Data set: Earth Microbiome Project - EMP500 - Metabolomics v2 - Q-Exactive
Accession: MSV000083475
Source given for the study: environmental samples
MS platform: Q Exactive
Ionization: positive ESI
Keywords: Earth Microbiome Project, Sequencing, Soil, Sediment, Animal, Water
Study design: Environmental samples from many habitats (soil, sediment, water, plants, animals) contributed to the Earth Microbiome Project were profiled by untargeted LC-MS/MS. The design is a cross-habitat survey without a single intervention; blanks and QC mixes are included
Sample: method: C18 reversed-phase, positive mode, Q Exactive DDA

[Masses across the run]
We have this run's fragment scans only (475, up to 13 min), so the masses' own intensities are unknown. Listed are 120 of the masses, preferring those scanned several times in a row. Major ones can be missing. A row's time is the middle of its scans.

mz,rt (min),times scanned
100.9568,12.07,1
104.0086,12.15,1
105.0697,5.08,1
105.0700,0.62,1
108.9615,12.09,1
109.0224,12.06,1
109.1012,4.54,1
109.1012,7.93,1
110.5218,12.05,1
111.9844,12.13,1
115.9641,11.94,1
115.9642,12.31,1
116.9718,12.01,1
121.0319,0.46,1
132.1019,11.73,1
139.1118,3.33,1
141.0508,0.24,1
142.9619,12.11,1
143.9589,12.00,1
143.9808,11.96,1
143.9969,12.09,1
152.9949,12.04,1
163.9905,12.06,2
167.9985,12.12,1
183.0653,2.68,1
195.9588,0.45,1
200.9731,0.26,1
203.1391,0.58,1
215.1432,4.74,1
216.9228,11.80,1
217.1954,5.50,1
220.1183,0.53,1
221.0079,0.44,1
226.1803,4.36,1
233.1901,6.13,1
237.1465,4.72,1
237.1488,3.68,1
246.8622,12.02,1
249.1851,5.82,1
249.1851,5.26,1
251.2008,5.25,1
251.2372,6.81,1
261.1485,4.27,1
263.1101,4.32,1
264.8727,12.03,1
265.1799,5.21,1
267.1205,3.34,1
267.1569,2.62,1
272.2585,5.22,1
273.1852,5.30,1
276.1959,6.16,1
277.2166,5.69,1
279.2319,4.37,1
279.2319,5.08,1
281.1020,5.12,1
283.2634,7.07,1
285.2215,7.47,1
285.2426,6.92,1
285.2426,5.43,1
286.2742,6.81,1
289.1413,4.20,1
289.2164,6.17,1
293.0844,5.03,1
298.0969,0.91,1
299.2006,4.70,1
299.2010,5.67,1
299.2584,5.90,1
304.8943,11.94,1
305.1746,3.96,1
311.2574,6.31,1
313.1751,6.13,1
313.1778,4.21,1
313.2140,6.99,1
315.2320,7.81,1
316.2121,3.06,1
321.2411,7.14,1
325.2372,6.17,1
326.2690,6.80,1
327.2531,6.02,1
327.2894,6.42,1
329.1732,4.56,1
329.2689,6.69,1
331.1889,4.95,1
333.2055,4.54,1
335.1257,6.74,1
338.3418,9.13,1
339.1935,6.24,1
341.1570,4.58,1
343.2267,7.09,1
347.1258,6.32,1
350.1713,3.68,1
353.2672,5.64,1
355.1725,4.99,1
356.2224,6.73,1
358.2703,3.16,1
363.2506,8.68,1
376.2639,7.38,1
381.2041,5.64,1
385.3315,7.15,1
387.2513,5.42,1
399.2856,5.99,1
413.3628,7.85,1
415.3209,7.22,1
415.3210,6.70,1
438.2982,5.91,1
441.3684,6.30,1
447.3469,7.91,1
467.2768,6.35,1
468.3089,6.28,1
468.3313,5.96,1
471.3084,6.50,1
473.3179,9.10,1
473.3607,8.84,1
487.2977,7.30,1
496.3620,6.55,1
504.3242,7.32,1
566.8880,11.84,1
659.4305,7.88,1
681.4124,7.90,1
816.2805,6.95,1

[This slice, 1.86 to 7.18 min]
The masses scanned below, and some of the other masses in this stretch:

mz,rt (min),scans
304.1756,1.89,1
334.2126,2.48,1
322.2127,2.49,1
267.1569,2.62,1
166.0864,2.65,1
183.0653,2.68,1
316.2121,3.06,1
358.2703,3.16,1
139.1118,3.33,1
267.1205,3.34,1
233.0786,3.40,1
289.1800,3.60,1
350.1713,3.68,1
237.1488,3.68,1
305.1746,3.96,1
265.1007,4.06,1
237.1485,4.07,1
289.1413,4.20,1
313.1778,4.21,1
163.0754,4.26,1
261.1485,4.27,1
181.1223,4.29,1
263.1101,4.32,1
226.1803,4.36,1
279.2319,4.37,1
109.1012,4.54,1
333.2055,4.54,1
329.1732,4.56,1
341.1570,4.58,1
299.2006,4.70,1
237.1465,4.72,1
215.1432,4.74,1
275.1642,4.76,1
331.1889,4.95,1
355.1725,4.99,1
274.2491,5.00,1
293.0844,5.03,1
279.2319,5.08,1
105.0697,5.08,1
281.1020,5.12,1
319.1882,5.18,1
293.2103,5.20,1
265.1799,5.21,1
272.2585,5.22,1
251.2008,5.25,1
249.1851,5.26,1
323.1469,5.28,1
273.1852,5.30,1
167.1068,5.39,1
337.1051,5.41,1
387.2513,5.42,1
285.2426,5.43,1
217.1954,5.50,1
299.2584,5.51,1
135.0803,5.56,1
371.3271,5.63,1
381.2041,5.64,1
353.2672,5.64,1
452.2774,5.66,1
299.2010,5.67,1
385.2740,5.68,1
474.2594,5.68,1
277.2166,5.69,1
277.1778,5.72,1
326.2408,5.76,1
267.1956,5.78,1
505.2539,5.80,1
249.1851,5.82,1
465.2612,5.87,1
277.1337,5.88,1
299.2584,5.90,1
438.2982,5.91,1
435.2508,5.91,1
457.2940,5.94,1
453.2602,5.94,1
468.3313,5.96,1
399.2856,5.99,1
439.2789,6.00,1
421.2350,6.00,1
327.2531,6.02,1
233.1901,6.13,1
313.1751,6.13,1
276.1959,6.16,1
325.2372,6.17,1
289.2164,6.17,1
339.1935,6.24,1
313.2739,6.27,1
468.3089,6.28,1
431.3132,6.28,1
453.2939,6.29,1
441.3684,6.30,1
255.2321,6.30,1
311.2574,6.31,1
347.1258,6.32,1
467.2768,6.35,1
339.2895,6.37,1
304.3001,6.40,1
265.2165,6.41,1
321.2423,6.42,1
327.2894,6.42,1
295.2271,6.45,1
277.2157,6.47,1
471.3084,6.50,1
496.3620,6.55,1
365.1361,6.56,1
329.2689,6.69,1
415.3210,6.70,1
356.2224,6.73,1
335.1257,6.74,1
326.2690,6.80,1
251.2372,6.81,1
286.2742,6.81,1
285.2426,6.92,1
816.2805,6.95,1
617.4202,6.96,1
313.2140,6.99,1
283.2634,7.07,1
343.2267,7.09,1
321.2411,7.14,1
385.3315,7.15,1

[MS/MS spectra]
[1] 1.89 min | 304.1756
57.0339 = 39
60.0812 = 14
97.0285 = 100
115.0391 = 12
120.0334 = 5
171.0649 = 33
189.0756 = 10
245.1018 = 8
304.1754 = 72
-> Composition C14H26NO6+; not identified further.
Peak formulas, by exact mass:
57.0339 = C3H5O+
60.0812 = C3H10N+
97.0285 = C5H5O2+
115.0391 = C5H7O3+
171.0649 = C8H11O4+
189.0756 = C8H13O5+
245.1018 = C11H17O6+ loss of C3H9N
304.1754 = C14H26NO6+ precursor

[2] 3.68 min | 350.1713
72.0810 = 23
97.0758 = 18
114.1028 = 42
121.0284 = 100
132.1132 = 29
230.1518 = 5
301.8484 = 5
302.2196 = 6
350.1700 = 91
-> Ion C17H24N3O5+, likely [M+H]+ of C17H23N3O5; structure open. Class: Benzene and substituted derivatives.
Peak formulas, by exact mass:
72.0810 = C4H10N+
97.0758 = C5H9N2+
114.1028 = C5H12N3+
121.0284 = C7H5O2+
132.1132 = C5H14N3O+
350.1700 = C17H24N3O5+ precursor

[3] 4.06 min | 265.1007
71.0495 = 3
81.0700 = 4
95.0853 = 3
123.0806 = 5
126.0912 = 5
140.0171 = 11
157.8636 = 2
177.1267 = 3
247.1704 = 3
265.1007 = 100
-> Likely Thialbarbital, C=CCC1(C2C=CCCC2)C(=O)NC(=S)NC1=O (C13H16N2O2S, [M+H]+).
Candidates for C13H16N2O2S [M+H]+, with the chance of each:
76% Thialbarbital, C=CCC1(C2C=CCCC2)C(=O)NC(=S)NC1=O
24% something else
Peak formulas, by exact mass:
71.0495 = C4H7O+
81.0700 = C6H9+ (*C1C=CCCC1)
95.0853 = C7H11+
123.0806 = C8H11O+
126.0912 = C7H12NO+
140.0171 = C6H6NOS+
177.1267 = C12H17O+ loss of CN2OS
265.1007 = C13H17N2O2S+ precursor

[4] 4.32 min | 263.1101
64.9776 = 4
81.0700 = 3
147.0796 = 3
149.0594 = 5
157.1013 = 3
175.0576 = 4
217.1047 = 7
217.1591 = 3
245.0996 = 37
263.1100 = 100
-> Precursor loses H2O to 245.0996, CH2O2 to 217.1047. Ranked ion formulas (unconfirmed): C15H19O2S+, score 0.71. Under C15H19O2S+: fragment formulas: 245.0996 C15H17OS+, 217.1047 C14H17S+, 175.0576 C11H11S+, 157.1013 C12H13+, 149.0594 C9H9O2+, 147.0796 C10H11O+, 81.0700 C6H9+.

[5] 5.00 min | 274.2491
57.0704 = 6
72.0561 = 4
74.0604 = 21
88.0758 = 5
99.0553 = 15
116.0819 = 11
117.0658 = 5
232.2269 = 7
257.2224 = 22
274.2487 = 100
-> Ion C14H32N3O2+, likely [M+H]+ of C14H31N3O2; structure open.
Candidates for C14H31N3O2 [M+H]+, with the chance of each:
48% 2-(3-decoxy-2-hydroxypropyl)guanidine, CCCCCCCCCCOCC(O)CN=C(N)N
52% something else
Peak formulas, by exact mass:
57.0704 = C4H9+
74.0604 = C3H8NO+
88.0758 = C4H10NO+
99.0553 = C4H7N2O+
116.0819 = C4H10N3O+
117.0658 = C4H9N2O2+
232.2269 = C13H30NO2+ loss of CH2N2
257.2224 = C14H29N2O2+ loss of NH3
274.2487 = C14H32N3O2+ precursor

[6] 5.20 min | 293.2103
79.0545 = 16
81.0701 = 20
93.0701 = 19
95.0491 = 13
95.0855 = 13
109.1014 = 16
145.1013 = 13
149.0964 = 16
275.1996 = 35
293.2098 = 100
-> Tentative composition C18H29O3+. This scan alone may not settle the call.
Peak formulas, by exact mass:
79.0545 = C6H7+
81.0701 = C6H9+
93.0701 = C7H9+
95.0491 = C6H7O+
95.0855 = C7H11+
109.1014 = C8H13+
145.1013 = C11H13+
149.0964 = C10H13O+
293.2098 = C18H29O3+ precursor

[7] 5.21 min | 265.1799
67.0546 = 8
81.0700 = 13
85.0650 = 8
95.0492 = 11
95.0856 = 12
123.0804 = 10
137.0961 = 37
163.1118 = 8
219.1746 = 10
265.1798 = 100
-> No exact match. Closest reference: FA 18:3;O2 ([M+H-H2O]+ 293.2111), shifted by -28.0313 (-C2H4). Ion formula C16H25O3+. The scaffold is a hypothesis.
Peak formulas, by exact mass:
67.0546 = C5H7+
81.0700 = C6H9+
95.0492 = C6H7O+
95.0856 = C7H11+
123.0804 = C8H11O+
137.0961 = C9H13O+
163.1118 = C11H15O+
265.1798 = C16H25O3+ precursor

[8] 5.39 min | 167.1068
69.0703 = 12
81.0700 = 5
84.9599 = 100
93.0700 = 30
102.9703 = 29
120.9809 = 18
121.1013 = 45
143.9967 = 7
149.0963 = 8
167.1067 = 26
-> Composition C10H15O2+; not identified further. Much of the strong signal is not assigned to this ion.

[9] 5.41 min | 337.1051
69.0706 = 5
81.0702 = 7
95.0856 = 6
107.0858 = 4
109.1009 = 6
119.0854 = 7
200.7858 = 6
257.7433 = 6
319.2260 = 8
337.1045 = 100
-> Tentative composition C18H18NaO5+. The call may need more than this one scan.
Peak formulas, by exact mass:
69.0706 = C5H9+
81.0702 = C6H9+
95.0856 = C7H11+
107.0858 = C8H11+
109.1009 = C8H13+
119.0854 = C9H11+
337.1045 = C18H18NaO5+ precursor

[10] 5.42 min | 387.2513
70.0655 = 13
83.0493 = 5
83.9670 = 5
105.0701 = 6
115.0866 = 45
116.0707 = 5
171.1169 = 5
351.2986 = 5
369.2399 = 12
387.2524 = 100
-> Precursor loses H2O to 369.2399. Fragments with one fitting formula: 171.1169 C13H15+, 116.0707 C5H10NO2+, 115.0866 C5H11N2O+, 105.0701 C8H9+, 83.0493 C5H7O+, 70.0655 C4H8N+. Possible markers: 70.0655 (proline immonium).

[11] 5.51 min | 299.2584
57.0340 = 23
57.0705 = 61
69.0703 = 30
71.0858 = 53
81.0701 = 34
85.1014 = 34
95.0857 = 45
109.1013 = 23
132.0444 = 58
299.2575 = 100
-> Probably MG 15:0, C18H36O4, as [M+H-H2O]+.
Peak formulas, by exact mass:
57.0340 = C3H5O+
57.0705 = C4H9+
69.0703 = C5H9+
71.0858 = C5H11+
81.0701 = C6H9+
85.1014 = C6H13+
95.0857 = C7H11+
109.1013 = C8H13+
299.2575 = C18H35O3+ precursor

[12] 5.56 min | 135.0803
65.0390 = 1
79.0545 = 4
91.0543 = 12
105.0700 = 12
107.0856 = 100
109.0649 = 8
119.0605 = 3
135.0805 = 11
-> Ion C9H11O+, likely [M+H]+ of C9H10O; structure open. Class: Benzene and substituted derivatives.
Candidates for C9H10O [M+H]+, with the chance of each:
15% 3,4-Dimethylbenzaldehyde, Cc1ccc(C=O)cc1C
7% 2,4-Dimethylbenzaldehyde, Cc1ccc(C=O)c(C)c1
4% 3,5-Dimethylbenzaldehyde, Cc1cc(C)cc(C=O)c1
74% something else
Peak formulas, by exact mass:
79.0545 = C6H7+ loss of C3H4O
91.0543 = C7H7+ loss of C2H4O
105.0700 = C8H9+ loss of CH2O
107.0856 = C8H11+ loss of CO
109.0649 = C7H9O+ loss of C2H2
135.0805 = C9H11O+ precursor

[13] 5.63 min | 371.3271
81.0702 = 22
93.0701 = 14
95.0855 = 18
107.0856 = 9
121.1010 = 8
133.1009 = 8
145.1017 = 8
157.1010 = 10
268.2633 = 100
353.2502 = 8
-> Tentative: Myristamidopropyl betaine (C21H43N2O3, [M]+), N(CCC[N+](C)(C)CC(=O)O)C(=O)CCCCCCCCCCCCC, or a close isomer. Chain, branch and double-bond positions are not determined.
Peak formulas, by exact mass:
81.0702 = C6H9+
95.0855 = C7H11+
268.2633 = C17H34NO+

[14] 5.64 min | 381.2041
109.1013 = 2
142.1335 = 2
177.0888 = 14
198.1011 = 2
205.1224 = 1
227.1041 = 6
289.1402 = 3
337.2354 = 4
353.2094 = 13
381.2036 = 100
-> Ion C22H30NaO4+, likely [M+Na]+ of C22H30O4; structure open.
Candidates for C22H30O4 [M+Na]+, with the chance of each:
19% CC(C=CC=C(C)C(=O)CC12OC1(C)CC(O)CC2(C)C)=CC=CC=O (in silico)
81% something else
Peak formulas, by exact mass:
109.1013 = C8H13+
177.0888 = C9H14NaO2+
198.1011 = C12H15NaO+•
205.1224 = C13H17O2+
227.1041 = C13H16NaO2+
353.2094 = C21H30NaO3+ loss of CO
381.2036 = C22H30NaO4+ precursor

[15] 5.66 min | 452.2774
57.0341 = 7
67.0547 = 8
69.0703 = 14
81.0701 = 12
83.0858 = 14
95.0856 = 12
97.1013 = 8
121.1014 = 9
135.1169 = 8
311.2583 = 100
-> lysophosphatidylethanolamine; LPE 16:1; C21H42NO7P; [M+H]+.
Peak formulas, by exact mass:
57.0341 = C3H5O+
67.0547 = C5H7+
69.0703 = C5H9+
81.0701 = C6H9+
83.0858 = C6H11+
95.0856 = C7H11+
97.1013 = C7H13+
121.1014 = C9H13+
135.1169 = C10H15+
311.2583 = C19H35O3+

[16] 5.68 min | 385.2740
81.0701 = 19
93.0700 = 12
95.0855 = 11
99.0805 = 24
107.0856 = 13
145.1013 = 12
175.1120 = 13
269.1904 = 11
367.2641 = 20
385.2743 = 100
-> Tentatively CC(=O)C=CC(C)C1CCC2C3C(=O)C=C4CC(O)CCC4(C)C3CCC12C (C25H36O3, [M+H]+).
Candidates for C25H36O3 [M+H]+, with the chance of each:
51% CC(=O)C=CC(C)C1CCC2C3C(=O)C=C4CC(O)CCC4(C)C3CCC12C
4% CC(=O)CCC(C)C1CCC2C3C4OC4C4=CC(=O)CCC4(C)C3CCC12C
45% something else
Peak formulas, by exact mass:
81.0701 = C6H9+
93.0700 = C7H9+
95.0855 = C7H11+
99.0805 = C6H11O+
107.0856 = C8H11+
145.1013 = C11H13+
175.1120 = C12H15O+
269.1904 = C19H25O+
367.2641 = C25H35O2+ loss of H2O
385.2743 = C25H37O3+ precursor

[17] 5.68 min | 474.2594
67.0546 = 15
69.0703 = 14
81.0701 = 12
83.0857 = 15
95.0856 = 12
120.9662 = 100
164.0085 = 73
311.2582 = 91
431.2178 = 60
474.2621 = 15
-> Comes out with scan 15, and the two masses fit one molecule, C21H42NO7P, as [M+H]+ there and [M+Na]+ here. The ion is then C21H42NNaO7P+.
Peak formulas, by exact mass:
67.0546 = C5H7+
69.0703 = C5H9+
81.0701 = C6H9+
83.0857 = C6H11+
95.0856 = C7H11+
164.0085 = C2H8NNaO4P+
311.2582 = C19H35O3+
431.2178 = C19H37NaO7P+ loss of C2H5N
474.2621 = C21H42NNaO7P+ precursor

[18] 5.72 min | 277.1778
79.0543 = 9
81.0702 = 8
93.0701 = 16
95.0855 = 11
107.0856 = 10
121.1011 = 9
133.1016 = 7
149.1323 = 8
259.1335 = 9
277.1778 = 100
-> Tentative composition C15H26NaO3+.
Peak formulas, by exact mass:
79.0543 = C6H7+
81.0702 = C6H9+
93.0701 = C7H9+
95.0855 = C7H11+
107.0856 = C8H11+
121.1011 = C9H13+
133.1016 = C10H13+
149.1323 = C11H17+
277.1778 = C15H26NaO3+ precursor

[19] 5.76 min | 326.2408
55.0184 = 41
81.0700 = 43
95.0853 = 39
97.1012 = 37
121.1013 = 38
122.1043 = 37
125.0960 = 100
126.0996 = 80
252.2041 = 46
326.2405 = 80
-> Tentative composition C19H33O4+. The selected precursor is its M+1 isotope peak.

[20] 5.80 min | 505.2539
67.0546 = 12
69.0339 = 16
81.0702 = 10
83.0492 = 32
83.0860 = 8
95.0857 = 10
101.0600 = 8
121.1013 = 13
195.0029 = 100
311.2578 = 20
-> Ion C22H43NaO9P+, likely [M+Na]+ of C22H43O9P; structure open. Class: Glycerophospholipids. This scan alone may not settle the call.
Peak formulas, by exact mass:
67.0546 = C5H7+
69.0339 = C4H5O+
81.0702 = C6H9+
83.0492 = C5H7O+
83.0860 = C6H11+
95.0857 = C7H11+
101.0600 = C5H9O2+
121.1013 = C9H13+
195.0029 = C3H9NaO6P+
311.2578 = C19H35O3+

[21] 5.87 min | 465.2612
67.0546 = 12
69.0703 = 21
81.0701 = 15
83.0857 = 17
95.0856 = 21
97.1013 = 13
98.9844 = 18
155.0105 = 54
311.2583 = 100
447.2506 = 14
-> Tentatively the lipid LPG 16:1 (C22H43O9P, [M+H-H2O]+).
Peak formulas, by exact mass:
67.0546 = C5H7+
69.0703 = C5H9+
81.0701 = C6H9+
83.0857 = C6H11+
95.0856 = C7H11+
97.1013 = C7H13+
98.9844 = H4O4P+
155.0105 = C3H8O5P+
311.2583 = C19H35O3+
447.2506 = C22H40O7P+ loss of H2O

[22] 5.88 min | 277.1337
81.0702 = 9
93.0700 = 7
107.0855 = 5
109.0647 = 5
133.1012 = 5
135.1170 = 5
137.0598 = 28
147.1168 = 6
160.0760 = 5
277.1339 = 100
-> Fragments with one fitting formula: 147.1168 C11H15+, 135.1170 C10H15+, 133.1012 C10H13+, 109.0647 C7H9O+, 107.0855 C8H11+, 93.0700 C7H9+, 81.0702 C6H9+.

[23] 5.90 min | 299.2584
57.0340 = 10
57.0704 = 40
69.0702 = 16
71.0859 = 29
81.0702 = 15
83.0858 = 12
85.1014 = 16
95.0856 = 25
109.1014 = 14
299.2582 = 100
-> Tentatively the lipid MG 15:0 (C18H36O4, [M+H-H2O]+).
Peak formulas, by exact mass:
57.0340 = C3H5O+
57.0704 = C4H9+
69.0702 = C5H9+
71.0859 = C5H11+
81.0702 = C6H9+
83.0858 = C6H11+
85.1014 = C6H13+
95.0856 = C7H11+
109.1014 = C8H13+
299.2582 = C18H35O3+ precursor

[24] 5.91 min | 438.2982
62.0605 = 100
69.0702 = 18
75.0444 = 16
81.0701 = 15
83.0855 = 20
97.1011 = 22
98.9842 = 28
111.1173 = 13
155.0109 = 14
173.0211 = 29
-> Ion C21H45NO6P+, likely [M+H]+ of C21H44NO6P; structure open. Class: Glycerophospholipids.
Peak formulas, by exact mass:
62.0605 = C2H8NO+
69.0702 = C5H9+
75.0444 = C3H7O2+
81.0701 = C6H9+
83.0855 = C6H11+
97.1011 = C7H13+
98.9842 = H4O4P+
111.1173 = C8H15+
155.0109 = C3H8O5P+
173.0211 = C3H10O6P+

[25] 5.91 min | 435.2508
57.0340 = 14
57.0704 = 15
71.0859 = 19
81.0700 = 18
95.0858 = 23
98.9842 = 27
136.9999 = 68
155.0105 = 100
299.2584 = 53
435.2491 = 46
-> Tentatively the lipid LPG 15:0 (C21H43O9P, [M+H-2H2O]+).
Peak formulas, by exact mass:
57.0340 = C3H5O+
57.0704 = C4H9+
71.0859 = C5H11+
81.0700 = C6H9+
95.0858 = C7H11+
98.9842 = H4O4P+
136.9999 = C3H6O4P+
155.0105 = C3H8O5P+
299.2584 = C18H35O3+
435.2491 = C21H40O7P+ precursor

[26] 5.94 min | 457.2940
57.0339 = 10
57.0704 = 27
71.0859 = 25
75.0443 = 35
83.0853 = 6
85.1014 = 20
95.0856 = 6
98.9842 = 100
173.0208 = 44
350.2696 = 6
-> Probably LPG O-15:0, C21H45O8P, as [M+H]+.
Peak formulas, by exact mass:
57.0339 = C3H5O+
57.0704 = C4H9+
71.0859 = C5H11+
75.0443 = C3H7O2+
83.0853 = C6H11+
85.1014 = C6H13+
95.0856 = C7H11+
98.9842 = H4O4P+
173.0208 = C3H10O6P+

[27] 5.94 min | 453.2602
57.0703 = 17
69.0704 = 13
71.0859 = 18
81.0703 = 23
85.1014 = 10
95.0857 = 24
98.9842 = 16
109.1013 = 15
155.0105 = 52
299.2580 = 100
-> Comes out with scan 25, and together they fit one molecule, C21H43O9P, as [M+H-2H2O]+ there and [M+H-H2O]+ here. So this ion is probably C21H42O8P+.
Peak formulas, by exact mass:
57.0703 = C4H9+
69.0704 = C5H9+
71.0859 = C5H11+
81.0703 = C6H9+
85.1014 = C6H13+
95.0857 = C7H11+
98.9842 = H4O4P+
109.1013 = C8H13+
155.0105 = C3H8O5P+
299.2580 = C18H35O3+

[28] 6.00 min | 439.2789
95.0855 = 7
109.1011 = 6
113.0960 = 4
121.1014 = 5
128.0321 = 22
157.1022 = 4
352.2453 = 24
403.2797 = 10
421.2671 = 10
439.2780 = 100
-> Ion C21H40N2NaO6+, likely [M+Na]+ of C21H40N2O6; structure open. This scan alone may not settle the call.
Candidates for C21H40N2O6 [M+Na]+, with the chance of each:
6% CCCCCCCCCCCCCC(O)CC(=O)NCC(=O)NC(CO)C(=O)O (in silico)
4% CC(C)CCCCCCCCCCC(O)CC(=O)NCC(=O)NC(CO)C(=O)O (in silico)
90% something else
Peak formulas, by exact mass:
95.0855 = C7H11+
109.1011 = C8H13+
113.0960 = C7H13O+
121.1014 = C9H13+
128.0321 = C3H7NNaO3+
157.1022 = C12H13+
352.2453 = C18H35NNaO4+ loss of C3H5NO2
403.2797 = C20H39N2O6+ loss of CHNa
421.2671 = C21H38N2NaO5+ loss of H2O
439.2780 = C21H40N2NaO6+ precursor

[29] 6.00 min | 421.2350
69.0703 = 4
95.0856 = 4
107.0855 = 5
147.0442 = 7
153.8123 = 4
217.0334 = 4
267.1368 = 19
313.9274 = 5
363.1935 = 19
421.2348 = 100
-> Composition C25H34NaO4+; not identified further. Another ion of the same compound would help confirm this.

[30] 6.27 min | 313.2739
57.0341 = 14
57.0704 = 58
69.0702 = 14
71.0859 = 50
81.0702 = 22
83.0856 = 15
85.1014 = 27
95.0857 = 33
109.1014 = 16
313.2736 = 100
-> Composition C19H37O3+; not identified further. Class: Glycerolipids. Possibly formed in the source.
Peak formulas, by exact mass:
57.0341 = C3H5O+
57.0704 = C4H9+
69.0702 = C5H9+
71.0859 = C5H11+
81.0702 = C6H9+
83.0856 = C6H11+
85.1014 = C6H13+
95.0857 = C7H11+
109.1014 = C8H13+
313.2736 = C19H37O3+ precursor

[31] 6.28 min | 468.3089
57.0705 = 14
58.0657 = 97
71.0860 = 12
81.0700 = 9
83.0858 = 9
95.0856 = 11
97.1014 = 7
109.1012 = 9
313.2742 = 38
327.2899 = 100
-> [M+H]+ of LPE 17:0, C22H46NO7P (rule-based lipid annotation).
Peak formulas, by exact mass:
57.0705 = C4H9+
58.0657 = C3H8N+
71.0860 = C5H11+
81.0700 = C6H9+
83.0858 = C6H11+
95.0856 = C7H11+
97.1014 = C7H13+
109.1012 = C8H13+
313.2742 = C19H37O3+
327.2899 = C20H39O3+

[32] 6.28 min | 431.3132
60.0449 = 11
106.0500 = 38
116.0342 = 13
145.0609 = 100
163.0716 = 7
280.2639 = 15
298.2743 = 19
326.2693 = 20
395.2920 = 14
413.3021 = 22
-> Ion C22H43N2O6+, likely [M+H]+ of C22H42N2O6; structure open. Class: Carboxylic acids and derivatives.
Peak formulas, by exact mass:
60.0449 = C2H6NO+
106.0500 = C3H8NO3+
116.0342 = C4H6NO3+
145.0609 = C5H9N2O3+
163.0716 = C5H11N2O4+
280.2639 = C18H34NO+
298.2743 = C18H36NO2+
326.2693 = C19H36NO3+
395.2920 = C22H39N2O4+ loss of 2 H2O
413.3021 = C22H41N2O5+ loss of H2O

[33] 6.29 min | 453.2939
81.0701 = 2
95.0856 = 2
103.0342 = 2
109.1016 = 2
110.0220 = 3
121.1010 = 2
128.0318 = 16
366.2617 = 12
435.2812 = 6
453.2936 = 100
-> Elutes with scan 32, and the two masses fit one molecule, C22H42N2O6, as [M+H]+ there and [M+Na]+ here. So this ion is probably C22H42N2NaO6+.
Candidates for C22H42N2O6 [M+Na]+, with the chance of each:
44% N-3-hydroxy-13-methyl-hexadecanoyl glycyl-serine, CC(C)CCCCCCCCCCCC(O)CC(=O)NCC(=O)NC(CO)C(=O)O
5% CCCCCCCCCCCCCCC(O)CC(=O)NCC(=O)NC(CO)C(=O)O (in silico)
51% something else
Peak formulas, by exact mass:
81.0701 = C6H9+
95.0856 = C7H11+
109.1016 = C8H13+
110.0220 = C3H5NNaO2+
121.1010 = C9H13+
128.0318 = C3H7NNaO3+
366.2617 = C19H37NNaO4+ loss of C3H5NO2
453.2936 = C22H42N2NaO6+ precursor

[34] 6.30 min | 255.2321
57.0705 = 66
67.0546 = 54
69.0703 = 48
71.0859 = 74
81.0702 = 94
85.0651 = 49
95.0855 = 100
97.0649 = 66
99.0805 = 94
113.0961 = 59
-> Composition C16H31O2+; not identified further. Class: Fatty Acyls.
Peak formulas, by exact mass:
57.0705 = C4H9+
67.0546 = C5H7+
69.0703 = C5H9+
71.0859 = C5H11+
81.0702 = C6H9+
85.0651 = C5H9O+
95.0855 = C7H11+
97.0649 = C6H9O+
99.0805 = C6H11O+
113.0961 = C7H13O+

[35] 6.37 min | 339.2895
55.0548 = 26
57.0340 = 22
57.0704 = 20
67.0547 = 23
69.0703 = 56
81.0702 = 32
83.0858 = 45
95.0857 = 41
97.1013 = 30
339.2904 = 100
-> Ion C21H39O3+, likely [M+H-H2O]+ of C21H40O4; structure open. Class: Glycerolipids.
Peak formulas, by exact mass:
55.0548 = C4H7+
57.0340 = C3H5O+
57.0704 = C4H9+
67.0547 = C5H7+
69.0703 = C5H9+
81.0702 = C6H9+
83.0858 = C6H11+
95.0857 = C7H11+
97.1013 = C7H13+
339.2904 = C21H39O3+ precursor

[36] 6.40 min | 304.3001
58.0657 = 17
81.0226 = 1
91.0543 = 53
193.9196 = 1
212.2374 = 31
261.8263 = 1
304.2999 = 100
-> Composition C21H38N+; not identified further. Class: Benzene and substituted derivatives.
Peak formulas, by exact mass:
58.0657 = C3H8N+
91.0543 = C7H7+
212.2374 = C14H30N+ loss of C7H8
304.2999 = C21H38N+ precursor

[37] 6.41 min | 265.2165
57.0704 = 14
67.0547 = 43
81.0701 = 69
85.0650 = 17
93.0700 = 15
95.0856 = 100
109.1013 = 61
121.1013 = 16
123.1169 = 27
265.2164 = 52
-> Composition C17H29O2+; not identified further.
Peak formulas, by exact mass:
57.0704 = C4H9+
67.0547 = C5H7+
81.0701 = C6H9+
85.0650 = C5H9O+
93.0700 = C7H9+
95.0856 = C7H11+
109.1013 = C8H13+
121.1013 = C9H13+
123.1169 = C9H15+
265.2164 = C17H29O2+ precursor

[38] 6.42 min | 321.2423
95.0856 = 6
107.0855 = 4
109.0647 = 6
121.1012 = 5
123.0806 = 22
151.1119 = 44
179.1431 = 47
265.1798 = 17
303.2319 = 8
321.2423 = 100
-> Composition C20H33O3+; not identified further.
Peak formulas, by exact mass:
95.0856 = C7H11+
107.0855 = C8H11+
109.0647 = C7H9O+
121.1012 = C9H13+
123.0806 = C8H11O+
151.1119 = C10H15O+
179.1431 = C12H19O+
265.1798 = C16H25O3+ loss of C4H8
303.2319 = C20H31O2+ loss of H2O
321.2423 = C20H33O3+ precursor

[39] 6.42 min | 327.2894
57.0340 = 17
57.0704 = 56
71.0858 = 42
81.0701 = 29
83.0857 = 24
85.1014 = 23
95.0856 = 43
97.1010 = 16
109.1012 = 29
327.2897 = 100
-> Composition C20H39O3+; not identified further. Class: Glycerolipids.
Peak formulas, by exact mass:
57.0340 = C3H5O+
57.0704 = C4H9+
71.0858 = C5H11+
81.0701 = C6H9+
83.0857 = C6H11+
85.1014 = C6H13+
95.0856 = C7H11+
97.1010 = C7H13+
109.1012 = C8H13+
327.2897 = C20H39O3+ precursor

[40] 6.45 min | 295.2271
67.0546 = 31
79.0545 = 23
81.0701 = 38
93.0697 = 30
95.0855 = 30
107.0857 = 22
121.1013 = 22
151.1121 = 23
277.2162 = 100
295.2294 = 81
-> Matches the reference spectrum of FA 18:3;O: C18H30O3, ion [M+H]+. Only the carbons, unsaturation and extra oxygens of the chain are known.
Peak formulas, by exact mass:
67.0546 = C5H7+
79.0545 = C6H7+
81.0701 = C6H9+
93.0697 = C7H9+
95.0855 = C7H11+
107.0857 = C8H11+
121.1013 = C9H13+
151.1121 = C10H15O+
277.2162 = C18H29O2+ loss of H2O
295.2294 = C18H31O3+ precursor

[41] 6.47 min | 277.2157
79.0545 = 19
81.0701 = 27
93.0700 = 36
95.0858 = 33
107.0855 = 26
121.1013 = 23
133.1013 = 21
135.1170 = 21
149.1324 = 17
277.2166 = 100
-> Elutes with scan 40, and together they fit one molecule, C18H30O3, as [M+H]+ there and [M+H-H2O]+ here. So this ion is probably C18H29O2+.
Peak formulas, by exact mass:
79.0545 = C6H7+
81.0701 = C6H9+
93.0700 = C7H9+
95.0858 = C7H11+
107.0855 = C8H11+
121.1013 = C9H13+
133.1013 = C10H13+
135.1170 = C10H15+
149.1324 = C11H17+
277.2166 = C18H29O2+ precursor

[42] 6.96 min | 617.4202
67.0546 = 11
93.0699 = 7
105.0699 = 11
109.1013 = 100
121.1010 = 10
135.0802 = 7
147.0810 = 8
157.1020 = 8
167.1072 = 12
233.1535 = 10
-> Tentatively Fucoxanthinol, CC(C=C=C1C(C)(C)CC(O)CC1(C)O)=CC=CC(C)=CC=CC=C(C)C=CC=C(C)C(=O)CC12OC1(C)CC(O)CC2(C)C (C40H56O5, [M+H]+). Class: Prenol lipids.
Candidates for C40H56O5 [M+H]+, with the chance of each:
57% Fucoxanthinol, CC(C=C=C1C(C)(C)CC(O)CC1(C)O)=CC=CC(C)=CC=CC=C(C)C=CC=C(C)C(=O)CC12OC1(C)CC(O)CC2(C)C
43% something else
Peak formulas, by exact mass:
67.0546 = C5H7+
93.0699 = C7H9+
105.0699 = C8H9+
109.1013 = C8H13+
121.1010 = C9H13+
135.0802 = C9H11O+
147.0810 = C10H11O+
157.1020 = C12H13+
167.1072 = C10H15O2+
233.1535 = C15H21O2+

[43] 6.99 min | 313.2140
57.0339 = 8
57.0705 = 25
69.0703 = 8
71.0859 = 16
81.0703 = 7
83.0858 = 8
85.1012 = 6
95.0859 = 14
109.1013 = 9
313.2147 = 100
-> Composition C19H30NaO2+; not identified further. Class: Fatty Acyls. Another ion of the same compound would help confirm this.
Peak formulas, by exact mass:
57.0339 = C3H5O+
57.0705 = C4H9+
69.0703 = C5H9+
71.0859 = C5H11+
81.0703 = C6H9+
83.0858 = C6H11+
85.1012 = C6H13+
95.0859 = C7H11+
109.1013 = C8H13+
313.2147 = C19H30NaO2+ precursor

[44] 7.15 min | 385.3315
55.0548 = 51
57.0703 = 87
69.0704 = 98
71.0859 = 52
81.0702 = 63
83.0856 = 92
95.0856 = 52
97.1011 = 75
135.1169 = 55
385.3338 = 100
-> Ion C23H45O4+, likely [M+H]+ of C23H44O4; structure open.
Peak formulas, by exact mass:
55.0548 = C4H7+
57.0703 = C4H9+
69.0704 = C5H9+
71.0859 = C5H11+
81.0702 = C6H9+
83.0856 = C6H11+
95.0856 = C7H11+
97.1011 = C7H13+
135.1169 = C10H15+
385.3338 = C23H45O4+ precursor

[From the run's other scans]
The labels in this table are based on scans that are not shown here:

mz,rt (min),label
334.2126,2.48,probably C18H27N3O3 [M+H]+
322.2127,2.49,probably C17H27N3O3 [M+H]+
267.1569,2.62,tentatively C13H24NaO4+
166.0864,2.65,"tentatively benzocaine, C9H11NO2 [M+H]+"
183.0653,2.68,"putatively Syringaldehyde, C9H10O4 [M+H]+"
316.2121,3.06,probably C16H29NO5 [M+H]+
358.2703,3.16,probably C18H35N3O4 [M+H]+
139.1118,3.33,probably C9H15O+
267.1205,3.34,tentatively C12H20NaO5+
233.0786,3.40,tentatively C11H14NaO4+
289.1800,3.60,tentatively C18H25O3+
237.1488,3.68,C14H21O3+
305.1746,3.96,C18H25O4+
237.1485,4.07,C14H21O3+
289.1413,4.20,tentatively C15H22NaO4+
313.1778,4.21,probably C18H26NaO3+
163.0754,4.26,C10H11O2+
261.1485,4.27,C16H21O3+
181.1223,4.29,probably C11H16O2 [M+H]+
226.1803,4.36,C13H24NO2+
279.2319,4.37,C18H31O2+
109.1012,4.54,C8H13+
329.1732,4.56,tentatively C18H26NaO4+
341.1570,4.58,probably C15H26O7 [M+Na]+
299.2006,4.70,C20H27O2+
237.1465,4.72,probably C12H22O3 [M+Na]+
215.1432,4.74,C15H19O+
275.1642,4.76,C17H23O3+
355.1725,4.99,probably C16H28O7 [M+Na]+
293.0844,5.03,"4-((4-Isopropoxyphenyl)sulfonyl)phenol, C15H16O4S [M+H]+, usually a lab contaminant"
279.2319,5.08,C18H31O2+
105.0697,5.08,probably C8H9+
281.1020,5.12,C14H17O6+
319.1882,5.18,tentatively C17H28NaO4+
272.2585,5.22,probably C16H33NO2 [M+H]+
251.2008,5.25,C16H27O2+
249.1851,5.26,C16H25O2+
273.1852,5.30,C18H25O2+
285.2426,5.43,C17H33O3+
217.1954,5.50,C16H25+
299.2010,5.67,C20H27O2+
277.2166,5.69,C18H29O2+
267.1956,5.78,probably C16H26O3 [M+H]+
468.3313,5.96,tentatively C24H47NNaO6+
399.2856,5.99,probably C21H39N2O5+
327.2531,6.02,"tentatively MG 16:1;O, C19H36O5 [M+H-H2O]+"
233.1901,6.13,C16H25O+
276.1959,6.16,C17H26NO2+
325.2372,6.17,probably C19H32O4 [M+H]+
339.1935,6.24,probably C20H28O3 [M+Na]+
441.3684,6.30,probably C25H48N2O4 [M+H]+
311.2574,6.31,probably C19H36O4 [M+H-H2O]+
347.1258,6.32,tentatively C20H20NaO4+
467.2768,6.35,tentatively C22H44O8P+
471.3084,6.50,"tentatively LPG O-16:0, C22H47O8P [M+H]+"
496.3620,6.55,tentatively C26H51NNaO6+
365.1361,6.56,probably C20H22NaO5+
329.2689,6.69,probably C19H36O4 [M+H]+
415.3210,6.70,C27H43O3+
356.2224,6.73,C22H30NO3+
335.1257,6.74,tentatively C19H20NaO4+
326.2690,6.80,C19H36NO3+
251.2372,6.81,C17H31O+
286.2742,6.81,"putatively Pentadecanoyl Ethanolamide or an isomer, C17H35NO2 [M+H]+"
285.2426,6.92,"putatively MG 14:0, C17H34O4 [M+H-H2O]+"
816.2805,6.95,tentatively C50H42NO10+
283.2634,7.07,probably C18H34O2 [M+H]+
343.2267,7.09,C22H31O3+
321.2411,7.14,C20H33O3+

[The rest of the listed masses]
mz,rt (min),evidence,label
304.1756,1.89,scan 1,C14H26NO6+
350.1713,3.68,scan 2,probably C17H23N3O5 [M+H]+
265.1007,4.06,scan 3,"likely Thialbarbital, C13H16N2O2S [M+H]+"
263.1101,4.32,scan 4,unknown
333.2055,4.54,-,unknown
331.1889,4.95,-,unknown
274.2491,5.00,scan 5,probably C14H31N3O2 [M+H]+
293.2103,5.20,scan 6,tentatively C18H29O3+
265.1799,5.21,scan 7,C16H25O3+
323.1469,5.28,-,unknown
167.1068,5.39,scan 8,probably C10H15O2+ (the spectrum may be mixed)
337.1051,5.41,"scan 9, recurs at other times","tentatively C18H18NaO5+ (perhaps background, or a peak's tail)"
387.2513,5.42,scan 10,unknown
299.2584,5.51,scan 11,"likely MG 15:0, C18H36O4 [M+H-H2O]+"
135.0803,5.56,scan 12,probably C9H10O [M+H]+
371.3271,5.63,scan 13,"tentatively Myristamidopropyl betaine or an isomer, C21H43N2O3 [M]+, usually a lab contaminant"
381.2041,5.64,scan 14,probably C22H30O4 [M+Na]+
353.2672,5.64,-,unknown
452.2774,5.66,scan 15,"LPE 16:1, C21H42NO7P [M+H]+"
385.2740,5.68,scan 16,"tentatively CC(=O)C=CC(C)C1CCC2C3C(=O)C=C4CC(O)CCC4(C)C3CCC12C, C25H36O3 [M+H]+"
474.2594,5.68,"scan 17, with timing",probably [M+Na]+ of the molecule that gives 452.2774 (LPE 16:1)
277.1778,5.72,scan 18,tentatively C15H26NaO3+
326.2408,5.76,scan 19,perhaps an isotope peak of C19H33O4+
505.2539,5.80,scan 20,probably C22H43O9P [M+Na]+
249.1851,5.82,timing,probably [M+H-H2O]+ of the molecule that gives 267.1956 (C16H26O3)
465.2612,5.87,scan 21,"tentatively LPG 16:1, C22H43O9P [M+H-H2O]+"
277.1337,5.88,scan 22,unknown
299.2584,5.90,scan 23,"tentatively MG 15:0, C18H36O4 [M+H-H2O]+"
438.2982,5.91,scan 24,probably C21H44NO6P [M+H]+
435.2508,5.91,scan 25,"tentatively LPG 15:0, C21H43O9P [M+H-2H2O]+"
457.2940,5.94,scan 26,"likely LPG O-15:0, C21H45O8P [M+H]+"
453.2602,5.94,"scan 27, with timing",probably [M+H-H2O]+ of the molecule that gives 435.2508 (tentatively LPG 15:0)
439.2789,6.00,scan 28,probably C21H40N2O6 [M+Na]+
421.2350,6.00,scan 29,probably C25H34NaO4+
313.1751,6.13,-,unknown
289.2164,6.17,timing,probably [M+H-2H2O]+ of the molecule that gives 325.2372 (C19H32O4)
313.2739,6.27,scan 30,C19H37O3+
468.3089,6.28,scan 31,"LPE 17:0, C22H46NO7P [M+H]+"
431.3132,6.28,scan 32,probably C22H42N2O6 [M+H]+
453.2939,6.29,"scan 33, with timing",probably [M+Na]+ of the molecule that gives 431.3132 (C22H42N2O6)
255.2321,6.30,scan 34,C16H31O2+
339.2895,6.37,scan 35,probably C21H40O4 [M+H-H2O]+
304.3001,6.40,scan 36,C21H38N+
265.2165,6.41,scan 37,C17H29O2+
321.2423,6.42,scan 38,C20H33O3+
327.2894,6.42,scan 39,C20H39O3+
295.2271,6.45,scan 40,"putatively FA 18:3;O, C18H30O3 [M+H]+"
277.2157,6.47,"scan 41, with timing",probably [M+H-H2O]+ of the molecule that gives 295.2271 (putatively FA 18:3;O)
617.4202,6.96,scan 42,"tentatively Fucoxanthinol, C40H56O5 [M+H]+"
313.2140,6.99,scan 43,probably C19H30NaO2+
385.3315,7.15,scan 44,probably C23H44O4 [M+H]+

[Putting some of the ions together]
- At 5.66 min, 2 masses probably come from one molecule, LPE 16:1 (C21H42NO7P): 452.2774 [M+H]+ and 474.2594 [M+Na]+.
- At 5.78 min, 2 masses probably come from one molecule, C16H26O3: 267.1956 [M+H]+ and 249.1851 [M+H-H2O]+.
- At 5.91 min, 2 masses probably come from one molecule, tentatively LPG 15:0 (C21H43O9P): 435.2508 [M+H-2H2O]+ and 453.2602 [M+H-H2O]+.
- At 6.17 min, 2 masses probably come from one molecule, C19H32O4: 325.2372 [M+H]+ and 289.2164 [M+H-2H2O]+.
- At 6.28 min, 2 masses probably come from one molecule, C22H42N2O6: 431.3132 [M+H]+ and 453.2939 [M+Na]+.
- At 6.45 min, 2 masses probably come from one molecule, putatively FA 18:3;O (C18H30O3): 295.2271 [M+H]+ and 277.2157 [M+H-H2O]+.